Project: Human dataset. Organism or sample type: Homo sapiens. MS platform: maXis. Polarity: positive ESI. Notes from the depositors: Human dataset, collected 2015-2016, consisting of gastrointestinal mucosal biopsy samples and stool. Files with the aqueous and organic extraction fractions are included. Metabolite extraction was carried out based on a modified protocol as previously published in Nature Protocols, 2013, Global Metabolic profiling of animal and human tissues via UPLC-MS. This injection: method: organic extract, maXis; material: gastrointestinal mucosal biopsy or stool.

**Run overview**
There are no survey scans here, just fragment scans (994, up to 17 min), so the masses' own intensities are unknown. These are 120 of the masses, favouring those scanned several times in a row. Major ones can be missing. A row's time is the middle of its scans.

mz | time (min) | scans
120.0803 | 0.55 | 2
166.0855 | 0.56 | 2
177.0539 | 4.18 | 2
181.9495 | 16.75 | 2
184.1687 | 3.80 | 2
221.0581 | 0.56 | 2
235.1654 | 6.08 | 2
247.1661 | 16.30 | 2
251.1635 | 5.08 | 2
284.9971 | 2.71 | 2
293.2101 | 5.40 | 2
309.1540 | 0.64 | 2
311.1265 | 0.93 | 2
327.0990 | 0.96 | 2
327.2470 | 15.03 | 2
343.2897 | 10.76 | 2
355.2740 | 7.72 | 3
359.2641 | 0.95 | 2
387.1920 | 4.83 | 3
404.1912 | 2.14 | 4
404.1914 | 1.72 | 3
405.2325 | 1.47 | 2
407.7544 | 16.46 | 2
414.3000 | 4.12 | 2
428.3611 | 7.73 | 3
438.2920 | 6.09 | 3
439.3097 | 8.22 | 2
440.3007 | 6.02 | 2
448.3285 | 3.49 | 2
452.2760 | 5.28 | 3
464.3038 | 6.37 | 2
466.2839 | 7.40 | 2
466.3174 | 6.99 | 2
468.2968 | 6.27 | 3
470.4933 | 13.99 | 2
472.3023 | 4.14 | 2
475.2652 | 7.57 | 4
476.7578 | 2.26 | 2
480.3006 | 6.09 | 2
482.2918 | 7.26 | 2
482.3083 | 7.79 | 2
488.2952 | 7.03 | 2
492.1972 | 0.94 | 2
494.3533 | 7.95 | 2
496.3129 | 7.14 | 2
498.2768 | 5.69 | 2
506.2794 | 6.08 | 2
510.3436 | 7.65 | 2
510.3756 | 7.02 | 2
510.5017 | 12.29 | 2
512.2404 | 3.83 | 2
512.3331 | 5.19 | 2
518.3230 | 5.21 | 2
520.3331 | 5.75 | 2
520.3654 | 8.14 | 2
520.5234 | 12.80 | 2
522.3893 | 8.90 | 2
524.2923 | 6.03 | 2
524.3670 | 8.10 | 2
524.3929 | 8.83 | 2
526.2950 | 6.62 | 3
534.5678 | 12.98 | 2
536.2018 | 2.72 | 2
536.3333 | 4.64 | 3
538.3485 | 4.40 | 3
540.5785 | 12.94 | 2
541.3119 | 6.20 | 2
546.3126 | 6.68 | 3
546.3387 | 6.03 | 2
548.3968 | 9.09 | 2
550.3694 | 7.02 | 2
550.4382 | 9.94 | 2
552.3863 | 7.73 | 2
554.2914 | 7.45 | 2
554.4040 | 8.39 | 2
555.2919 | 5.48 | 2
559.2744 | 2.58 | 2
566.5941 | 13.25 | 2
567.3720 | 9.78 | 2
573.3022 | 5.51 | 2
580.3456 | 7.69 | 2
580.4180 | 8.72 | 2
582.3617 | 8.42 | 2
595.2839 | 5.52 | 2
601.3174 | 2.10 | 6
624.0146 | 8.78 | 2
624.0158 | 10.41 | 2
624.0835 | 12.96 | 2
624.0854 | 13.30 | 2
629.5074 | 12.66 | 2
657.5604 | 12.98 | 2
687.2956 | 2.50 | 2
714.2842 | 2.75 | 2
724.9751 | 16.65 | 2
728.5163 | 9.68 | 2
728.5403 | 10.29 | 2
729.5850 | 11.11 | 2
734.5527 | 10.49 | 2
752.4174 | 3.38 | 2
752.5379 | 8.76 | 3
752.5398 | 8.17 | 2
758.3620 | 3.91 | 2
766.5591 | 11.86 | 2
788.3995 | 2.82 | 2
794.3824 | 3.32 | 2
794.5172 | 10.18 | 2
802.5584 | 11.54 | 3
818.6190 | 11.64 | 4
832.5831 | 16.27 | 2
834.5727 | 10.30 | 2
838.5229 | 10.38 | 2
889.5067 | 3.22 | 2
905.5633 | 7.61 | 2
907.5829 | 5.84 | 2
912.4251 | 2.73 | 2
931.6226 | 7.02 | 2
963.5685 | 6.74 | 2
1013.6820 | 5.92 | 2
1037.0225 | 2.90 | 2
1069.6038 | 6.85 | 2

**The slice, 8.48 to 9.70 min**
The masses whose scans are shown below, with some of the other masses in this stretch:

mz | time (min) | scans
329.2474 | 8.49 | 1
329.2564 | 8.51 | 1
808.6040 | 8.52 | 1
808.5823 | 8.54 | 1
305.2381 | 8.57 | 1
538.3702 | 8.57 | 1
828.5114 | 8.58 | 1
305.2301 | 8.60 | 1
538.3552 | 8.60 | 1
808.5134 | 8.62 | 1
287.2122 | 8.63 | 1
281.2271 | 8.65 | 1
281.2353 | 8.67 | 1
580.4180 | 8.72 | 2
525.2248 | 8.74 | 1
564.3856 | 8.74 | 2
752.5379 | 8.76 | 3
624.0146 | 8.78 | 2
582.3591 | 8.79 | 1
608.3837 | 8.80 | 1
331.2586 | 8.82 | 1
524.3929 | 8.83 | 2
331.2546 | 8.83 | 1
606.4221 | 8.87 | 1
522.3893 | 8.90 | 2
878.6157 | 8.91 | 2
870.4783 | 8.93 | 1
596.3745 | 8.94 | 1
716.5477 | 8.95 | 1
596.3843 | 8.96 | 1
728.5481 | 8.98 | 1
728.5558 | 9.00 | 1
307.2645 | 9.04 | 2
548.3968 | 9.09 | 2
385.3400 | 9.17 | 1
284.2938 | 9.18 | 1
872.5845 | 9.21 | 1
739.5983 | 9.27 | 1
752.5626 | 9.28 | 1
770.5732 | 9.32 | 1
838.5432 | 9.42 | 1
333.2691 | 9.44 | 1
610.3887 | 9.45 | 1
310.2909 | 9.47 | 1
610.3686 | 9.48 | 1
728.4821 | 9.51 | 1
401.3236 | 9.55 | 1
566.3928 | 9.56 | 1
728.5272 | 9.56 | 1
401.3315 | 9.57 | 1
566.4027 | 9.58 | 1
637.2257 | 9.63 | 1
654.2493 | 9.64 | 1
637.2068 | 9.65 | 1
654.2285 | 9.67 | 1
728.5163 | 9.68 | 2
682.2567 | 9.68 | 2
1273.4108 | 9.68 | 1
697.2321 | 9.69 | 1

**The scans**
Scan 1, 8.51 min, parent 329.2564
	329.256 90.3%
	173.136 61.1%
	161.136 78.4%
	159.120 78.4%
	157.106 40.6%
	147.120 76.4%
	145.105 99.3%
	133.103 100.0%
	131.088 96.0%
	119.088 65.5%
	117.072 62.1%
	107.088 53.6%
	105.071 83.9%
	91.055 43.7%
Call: By mass alone: 91.055 C7H7+. No confident formula. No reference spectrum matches.

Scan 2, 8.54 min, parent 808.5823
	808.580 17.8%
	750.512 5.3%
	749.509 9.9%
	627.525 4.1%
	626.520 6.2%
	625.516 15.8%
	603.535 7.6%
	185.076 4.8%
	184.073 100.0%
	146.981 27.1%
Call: Best ion formula, uncertain: C44H84NNaO8P+. This scan alone may not settle the call.
Assigned peaks: m/z 808.580 C44H84NNaO8P+ (precursor); m/z 749.509 C41H75NaO8P+ loss of C3H9N; m/z 146.981 C2H5NaO4P+

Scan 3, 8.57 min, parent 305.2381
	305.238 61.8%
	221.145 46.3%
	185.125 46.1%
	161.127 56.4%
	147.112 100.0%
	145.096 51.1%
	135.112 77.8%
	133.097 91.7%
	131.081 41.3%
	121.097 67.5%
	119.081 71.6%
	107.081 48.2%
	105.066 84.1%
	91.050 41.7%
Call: No confident formula. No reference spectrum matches.

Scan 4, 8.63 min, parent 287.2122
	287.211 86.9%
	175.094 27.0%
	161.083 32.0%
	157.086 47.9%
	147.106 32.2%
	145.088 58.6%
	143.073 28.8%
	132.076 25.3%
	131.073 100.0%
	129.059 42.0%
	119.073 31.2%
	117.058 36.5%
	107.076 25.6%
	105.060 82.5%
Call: No confident formula. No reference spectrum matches.

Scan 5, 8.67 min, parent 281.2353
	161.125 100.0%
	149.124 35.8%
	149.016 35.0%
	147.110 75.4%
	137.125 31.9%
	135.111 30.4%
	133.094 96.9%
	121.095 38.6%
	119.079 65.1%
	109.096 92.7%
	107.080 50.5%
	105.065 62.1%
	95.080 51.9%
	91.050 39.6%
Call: No confident formula. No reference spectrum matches.

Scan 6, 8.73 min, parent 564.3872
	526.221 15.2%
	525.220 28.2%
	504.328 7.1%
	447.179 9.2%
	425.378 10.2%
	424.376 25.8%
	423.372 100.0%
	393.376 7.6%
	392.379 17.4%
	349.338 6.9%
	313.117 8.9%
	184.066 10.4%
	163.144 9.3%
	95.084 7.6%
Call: Best ion formula, uncertain: C32H54NO7+.

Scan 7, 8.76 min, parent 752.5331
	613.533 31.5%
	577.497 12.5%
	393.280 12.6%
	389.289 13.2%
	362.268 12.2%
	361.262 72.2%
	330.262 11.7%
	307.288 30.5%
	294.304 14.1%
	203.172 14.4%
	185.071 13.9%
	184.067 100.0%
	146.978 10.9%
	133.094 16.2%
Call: No confident formula. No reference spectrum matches.

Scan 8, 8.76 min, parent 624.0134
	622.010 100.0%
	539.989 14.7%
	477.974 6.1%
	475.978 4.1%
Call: Likely inorganic or metal-containing ion.

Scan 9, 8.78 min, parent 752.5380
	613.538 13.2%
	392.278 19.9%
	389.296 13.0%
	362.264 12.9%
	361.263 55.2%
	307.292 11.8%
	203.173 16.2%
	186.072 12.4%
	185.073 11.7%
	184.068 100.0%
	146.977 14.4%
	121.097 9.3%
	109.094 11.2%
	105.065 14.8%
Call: By mass alone: 105.065 C3H9N2O2+. No confident formula. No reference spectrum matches.

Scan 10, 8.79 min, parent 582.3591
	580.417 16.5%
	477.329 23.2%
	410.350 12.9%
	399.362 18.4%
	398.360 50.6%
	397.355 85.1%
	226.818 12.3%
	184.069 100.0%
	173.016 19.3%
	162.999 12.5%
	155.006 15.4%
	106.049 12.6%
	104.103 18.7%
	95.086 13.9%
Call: By mass alone: 106.049 C3H8NO3+, 95.086 C7H11+. No confident formula. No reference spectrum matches.

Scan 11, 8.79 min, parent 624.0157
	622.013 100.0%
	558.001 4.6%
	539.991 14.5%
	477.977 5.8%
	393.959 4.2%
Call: Likely inorganic or metal-containing ion.

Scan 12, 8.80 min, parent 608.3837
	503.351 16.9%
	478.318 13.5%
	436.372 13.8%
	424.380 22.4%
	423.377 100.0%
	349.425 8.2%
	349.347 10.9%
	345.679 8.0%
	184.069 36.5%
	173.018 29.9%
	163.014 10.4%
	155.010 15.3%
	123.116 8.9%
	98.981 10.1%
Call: Best ion formula, uncertain: C26H58NO14+. This spectrum alone may not be enough to confirm it.

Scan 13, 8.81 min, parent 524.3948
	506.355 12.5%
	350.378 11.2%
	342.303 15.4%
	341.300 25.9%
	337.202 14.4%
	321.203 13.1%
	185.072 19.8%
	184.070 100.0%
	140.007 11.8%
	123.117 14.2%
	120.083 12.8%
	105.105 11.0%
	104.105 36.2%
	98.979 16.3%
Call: By mass alone: 123.117 C9H15+. No confident formula. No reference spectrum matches.

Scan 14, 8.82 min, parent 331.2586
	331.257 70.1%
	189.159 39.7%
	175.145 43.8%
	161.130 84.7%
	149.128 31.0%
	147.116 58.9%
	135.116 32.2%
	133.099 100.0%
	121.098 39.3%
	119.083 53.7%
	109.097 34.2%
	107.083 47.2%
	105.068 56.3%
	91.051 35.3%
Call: By mass alone: 135.116 C10H15+. No confident formula. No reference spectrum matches.

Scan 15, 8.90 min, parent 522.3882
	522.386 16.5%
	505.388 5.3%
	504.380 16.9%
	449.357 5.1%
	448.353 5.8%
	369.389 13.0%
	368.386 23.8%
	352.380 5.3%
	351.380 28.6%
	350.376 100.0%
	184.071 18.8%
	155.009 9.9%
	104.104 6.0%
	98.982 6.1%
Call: A weak lead: LPE O-22:1, C27H56NO6P, [M+H]+.
Assigned peaks: m/z 522.386 C27H57NO6P+ (precursor); m/z 504.380 C27H55NO5P+ loss of H2O; m/z 448.353 C24H51NO4P+ loss of C3H6O2; m/z 368.386 C24H50NO+; m/z 350.376 C24H48N+; m/z 184.071 C5H15NO4P+; m/z 155.009 C3H8O5P+; m/z 98.982 H4O4P+

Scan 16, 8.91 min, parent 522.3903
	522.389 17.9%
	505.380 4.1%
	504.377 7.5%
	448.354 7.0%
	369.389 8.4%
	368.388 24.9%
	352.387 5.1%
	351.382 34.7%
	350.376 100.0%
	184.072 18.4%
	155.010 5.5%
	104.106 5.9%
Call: [M+H]+ of C27H56NO6P. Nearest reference: LPE O-22:1; the fit is partial.
Assigned peaks: m/z 522.389 C27H57NO6P+ (precursor); m/z 504.377 C27H55NO5P+ loss of H2O; m/z 448.354 C24H51NO4P+ loss of C3H6O2; m/z 368.388 C24H50NO+; m/z 350.376 C24H48N+

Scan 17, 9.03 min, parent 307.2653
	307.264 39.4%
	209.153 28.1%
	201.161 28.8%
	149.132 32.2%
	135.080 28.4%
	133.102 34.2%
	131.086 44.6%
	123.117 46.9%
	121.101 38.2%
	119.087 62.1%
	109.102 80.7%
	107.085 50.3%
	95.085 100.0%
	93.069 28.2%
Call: Probably FA 20:3, C20H34O2, as [M+H]+. This scan alone may not settle the call.
Assigned peaks: m/z 307.264 C20H35O2+ (precursor); m/z 209.153 C13H21O2+ loss of C7H14; m/z 149.132 C11H17+; m/z 135.080 C9H11O+; m/z 131.086 C10H11+; m/z 123.117 C9H15+; m/z 121.101 C9H13+; m/z 109.102 C8H13+; m/z 107.085 C8H11+; m/z 95.085 C7H11+; m/z 93.069 C7H9+

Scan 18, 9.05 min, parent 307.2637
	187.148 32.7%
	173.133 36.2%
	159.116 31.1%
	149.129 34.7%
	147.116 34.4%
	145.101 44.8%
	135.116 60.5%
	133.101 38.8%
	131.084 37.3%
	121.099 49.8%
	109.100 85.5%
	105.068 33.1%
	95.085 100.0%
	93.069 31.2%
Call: Composition C20H35O2+; not identified further.
Assigned peaks: m/z 159.116 C12H15+; m/z 147.116 C11H15+; m/z 145.101 C11H13+; m/z 135.116 C10H15+; m/z 133.101 C10H13+; m/z 131.084 C10H11+; m/z 121.099 C9H13+; m/z 109.100 C8H13+; m/z 105.068 C8H9+; m/z 95.085 C7H11+; m/z 93.069 C7H9+

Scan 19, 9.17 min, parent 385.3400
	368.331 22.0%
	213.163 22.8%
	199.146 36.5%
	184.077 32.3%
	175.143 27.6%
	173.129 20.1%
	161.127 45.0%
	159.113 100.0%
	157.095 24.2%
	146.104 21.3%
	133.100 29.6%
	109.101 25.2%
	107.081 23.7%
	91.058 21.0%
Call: By mass alone: 109.101 C8H13+. No confident formula. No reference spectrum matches.

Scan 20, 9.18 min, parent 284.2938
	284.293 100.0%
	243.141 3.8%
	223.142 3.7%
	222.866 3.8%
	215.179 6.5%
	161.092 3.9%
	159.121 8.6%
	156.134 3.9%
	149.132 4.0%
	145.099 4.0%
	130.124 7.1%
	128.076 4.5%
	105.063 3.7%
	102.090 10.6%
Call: Best ion formula, uncertain: C18H38NO+.

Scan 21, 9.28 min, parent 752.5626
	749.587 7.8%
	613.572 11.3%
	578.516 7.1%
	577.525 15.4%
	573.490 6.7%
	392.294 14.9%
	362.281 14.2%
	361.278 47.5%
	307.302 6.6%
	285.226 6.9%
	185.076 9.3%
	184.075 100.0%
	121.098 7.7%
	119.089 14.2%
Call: C43H79NO7P+; most likely C43H78NO7P as [M+H]+. No structure assigned. Likely class: Glycerophospholipids. This scan alone may not settle the call.
Assigned peaks: m/z 577.525 C34H74O4P+; m/z 392.294 C27H38NO+; m/z 184.075 C12H10NO+

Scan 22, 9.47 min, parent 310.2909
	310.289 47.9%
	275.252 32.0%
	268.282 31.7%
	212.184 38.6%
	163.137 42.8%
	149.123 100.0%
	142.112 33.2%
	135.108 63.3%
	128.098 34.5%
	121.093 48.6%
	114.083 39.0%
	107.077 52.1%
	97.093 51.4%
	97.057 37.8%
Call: Neutral losses: H2O + NH3 to 275.252. No confident formula. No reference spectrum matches.

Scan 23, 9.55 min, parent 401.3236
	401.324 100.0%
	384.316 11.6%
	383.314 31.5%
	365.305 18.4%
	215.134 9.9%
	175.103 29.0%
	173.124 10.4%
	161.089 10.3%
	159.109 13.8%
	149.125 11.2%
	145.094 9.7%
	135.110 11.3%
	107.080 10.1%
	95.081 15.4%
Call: Neutral losses: H2O to 383.314. By mass alone: 107.080 C3H11N2O2+. No confident formula. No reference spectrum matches.

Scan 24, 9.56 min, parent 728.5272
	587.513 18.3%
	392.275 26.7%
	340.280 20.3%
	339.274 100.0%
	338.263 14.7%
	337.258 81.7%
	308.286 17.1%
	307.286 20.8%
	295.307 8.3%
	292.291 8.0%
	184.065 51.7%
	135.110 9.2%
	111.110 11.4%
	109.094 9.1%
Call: Probably HexCer 32:0;O4, C38H75NO10, as [M+Na]+. Another ion of the same compound would help confirm this.
Assigned peaks: m/z 337.258 C17H37O6+

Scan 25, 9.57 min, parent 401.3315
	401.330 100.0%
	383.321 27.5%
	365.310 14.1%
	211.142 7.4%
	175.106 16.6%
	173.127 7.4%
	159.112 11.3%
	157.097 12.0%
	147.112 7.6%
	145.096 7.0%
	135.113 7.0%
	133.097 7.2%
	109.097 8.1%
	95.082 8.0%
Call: Neutral losses: H2O to 383.321, 2 H2O to 365.310. No confident formula. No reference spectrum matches.

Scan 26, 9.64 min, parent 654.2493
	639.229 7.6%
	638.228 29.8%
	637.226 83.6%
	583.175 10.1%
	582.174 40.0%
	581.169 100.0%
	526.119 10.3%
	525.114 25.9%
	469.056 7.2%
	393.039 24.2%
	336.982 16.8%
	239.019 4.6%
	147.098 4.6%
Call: Tentative formulas, best first: C30H44N3O9S2+, score 0.18. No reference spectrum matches.

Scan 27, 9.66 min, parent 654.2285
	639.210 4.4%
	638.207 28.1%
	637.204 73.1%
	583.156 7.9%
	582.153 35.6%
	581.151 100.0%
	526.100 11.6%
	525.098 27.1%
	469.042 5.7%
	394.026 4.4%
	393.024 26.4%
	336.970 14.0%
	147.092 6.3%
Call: Tentative formulas, best first: C29H37FN3O13+, score 0.35. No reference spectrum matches.

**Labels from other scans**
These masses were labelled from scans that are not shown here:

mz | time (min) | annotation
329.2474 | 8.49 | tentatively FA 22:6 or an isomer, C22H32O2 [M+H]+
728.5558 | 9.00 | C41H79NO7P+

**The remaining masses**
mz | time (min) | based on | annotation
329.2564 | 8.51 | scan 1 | unassigned
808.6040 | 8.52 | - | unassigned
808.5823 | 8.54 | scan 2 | tentatively C44H84NNaO8P+
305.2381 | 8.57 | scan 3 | unassigned
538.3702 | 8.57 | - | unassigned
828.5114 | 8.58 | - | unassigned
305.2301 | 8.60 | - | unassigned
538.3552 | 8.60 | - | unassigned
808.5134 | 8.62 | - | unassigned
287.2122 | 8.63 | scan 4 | unassigned
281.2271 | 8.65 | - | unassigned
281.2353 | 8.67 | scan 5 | unassigned
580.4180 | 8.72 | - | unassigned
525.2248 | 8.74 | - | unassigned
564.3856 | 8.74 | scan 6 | tentatively C32H54NO7+
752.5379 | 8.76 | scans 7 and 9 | unassigned
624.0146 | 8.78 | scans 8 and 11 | probably an inorganic or metal-containing ion
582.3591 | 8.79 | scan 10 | unassigned
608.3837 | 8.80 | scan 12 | tentatively C26H58NO14+
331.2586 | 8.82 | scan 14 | unassigned
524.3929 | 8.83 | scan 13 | unassigned
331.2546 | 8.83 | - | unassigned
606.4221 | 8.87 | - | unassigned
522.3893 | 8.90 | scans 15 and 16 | tentatively LPE O-22:1, C27H56NO6P [M+H]+
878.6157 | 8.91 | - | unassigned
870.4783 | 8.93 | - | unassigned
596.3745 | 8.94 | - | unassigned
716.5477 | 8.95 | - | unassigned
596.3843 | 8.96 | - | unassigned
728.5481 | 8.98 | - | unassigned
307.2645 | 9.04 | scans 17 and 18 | likely FA 20:3, C20H34O2 [M+H]+
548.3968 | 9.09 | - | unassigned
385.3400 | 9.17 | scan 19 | unassigned
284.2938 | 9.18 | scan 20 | tentatively C18H38NO+
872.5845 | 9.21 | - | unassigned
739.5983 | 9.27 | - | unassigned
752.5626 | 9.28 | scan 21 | probably C43H78NO7P [M+H]+
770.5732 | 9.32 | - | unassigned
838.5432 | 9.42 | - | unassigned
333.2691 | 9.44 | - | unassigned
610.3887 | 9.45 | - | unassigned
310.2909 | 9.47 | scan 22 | unassigned
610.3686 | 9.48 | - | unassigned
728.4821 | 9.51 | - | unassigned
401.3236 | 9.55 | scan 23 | unassigned
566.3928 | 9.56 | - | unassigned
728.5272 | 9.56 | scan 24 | likely HexCer 32:0;O4, C38H75NO10 [M+Na]+
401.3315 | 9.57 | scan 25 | unassigned
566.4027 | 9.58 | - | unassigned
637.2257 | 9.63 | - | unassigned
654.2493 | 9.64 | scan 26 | unassigned
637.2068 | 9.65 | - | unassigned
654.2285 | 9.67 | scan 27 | unassigned
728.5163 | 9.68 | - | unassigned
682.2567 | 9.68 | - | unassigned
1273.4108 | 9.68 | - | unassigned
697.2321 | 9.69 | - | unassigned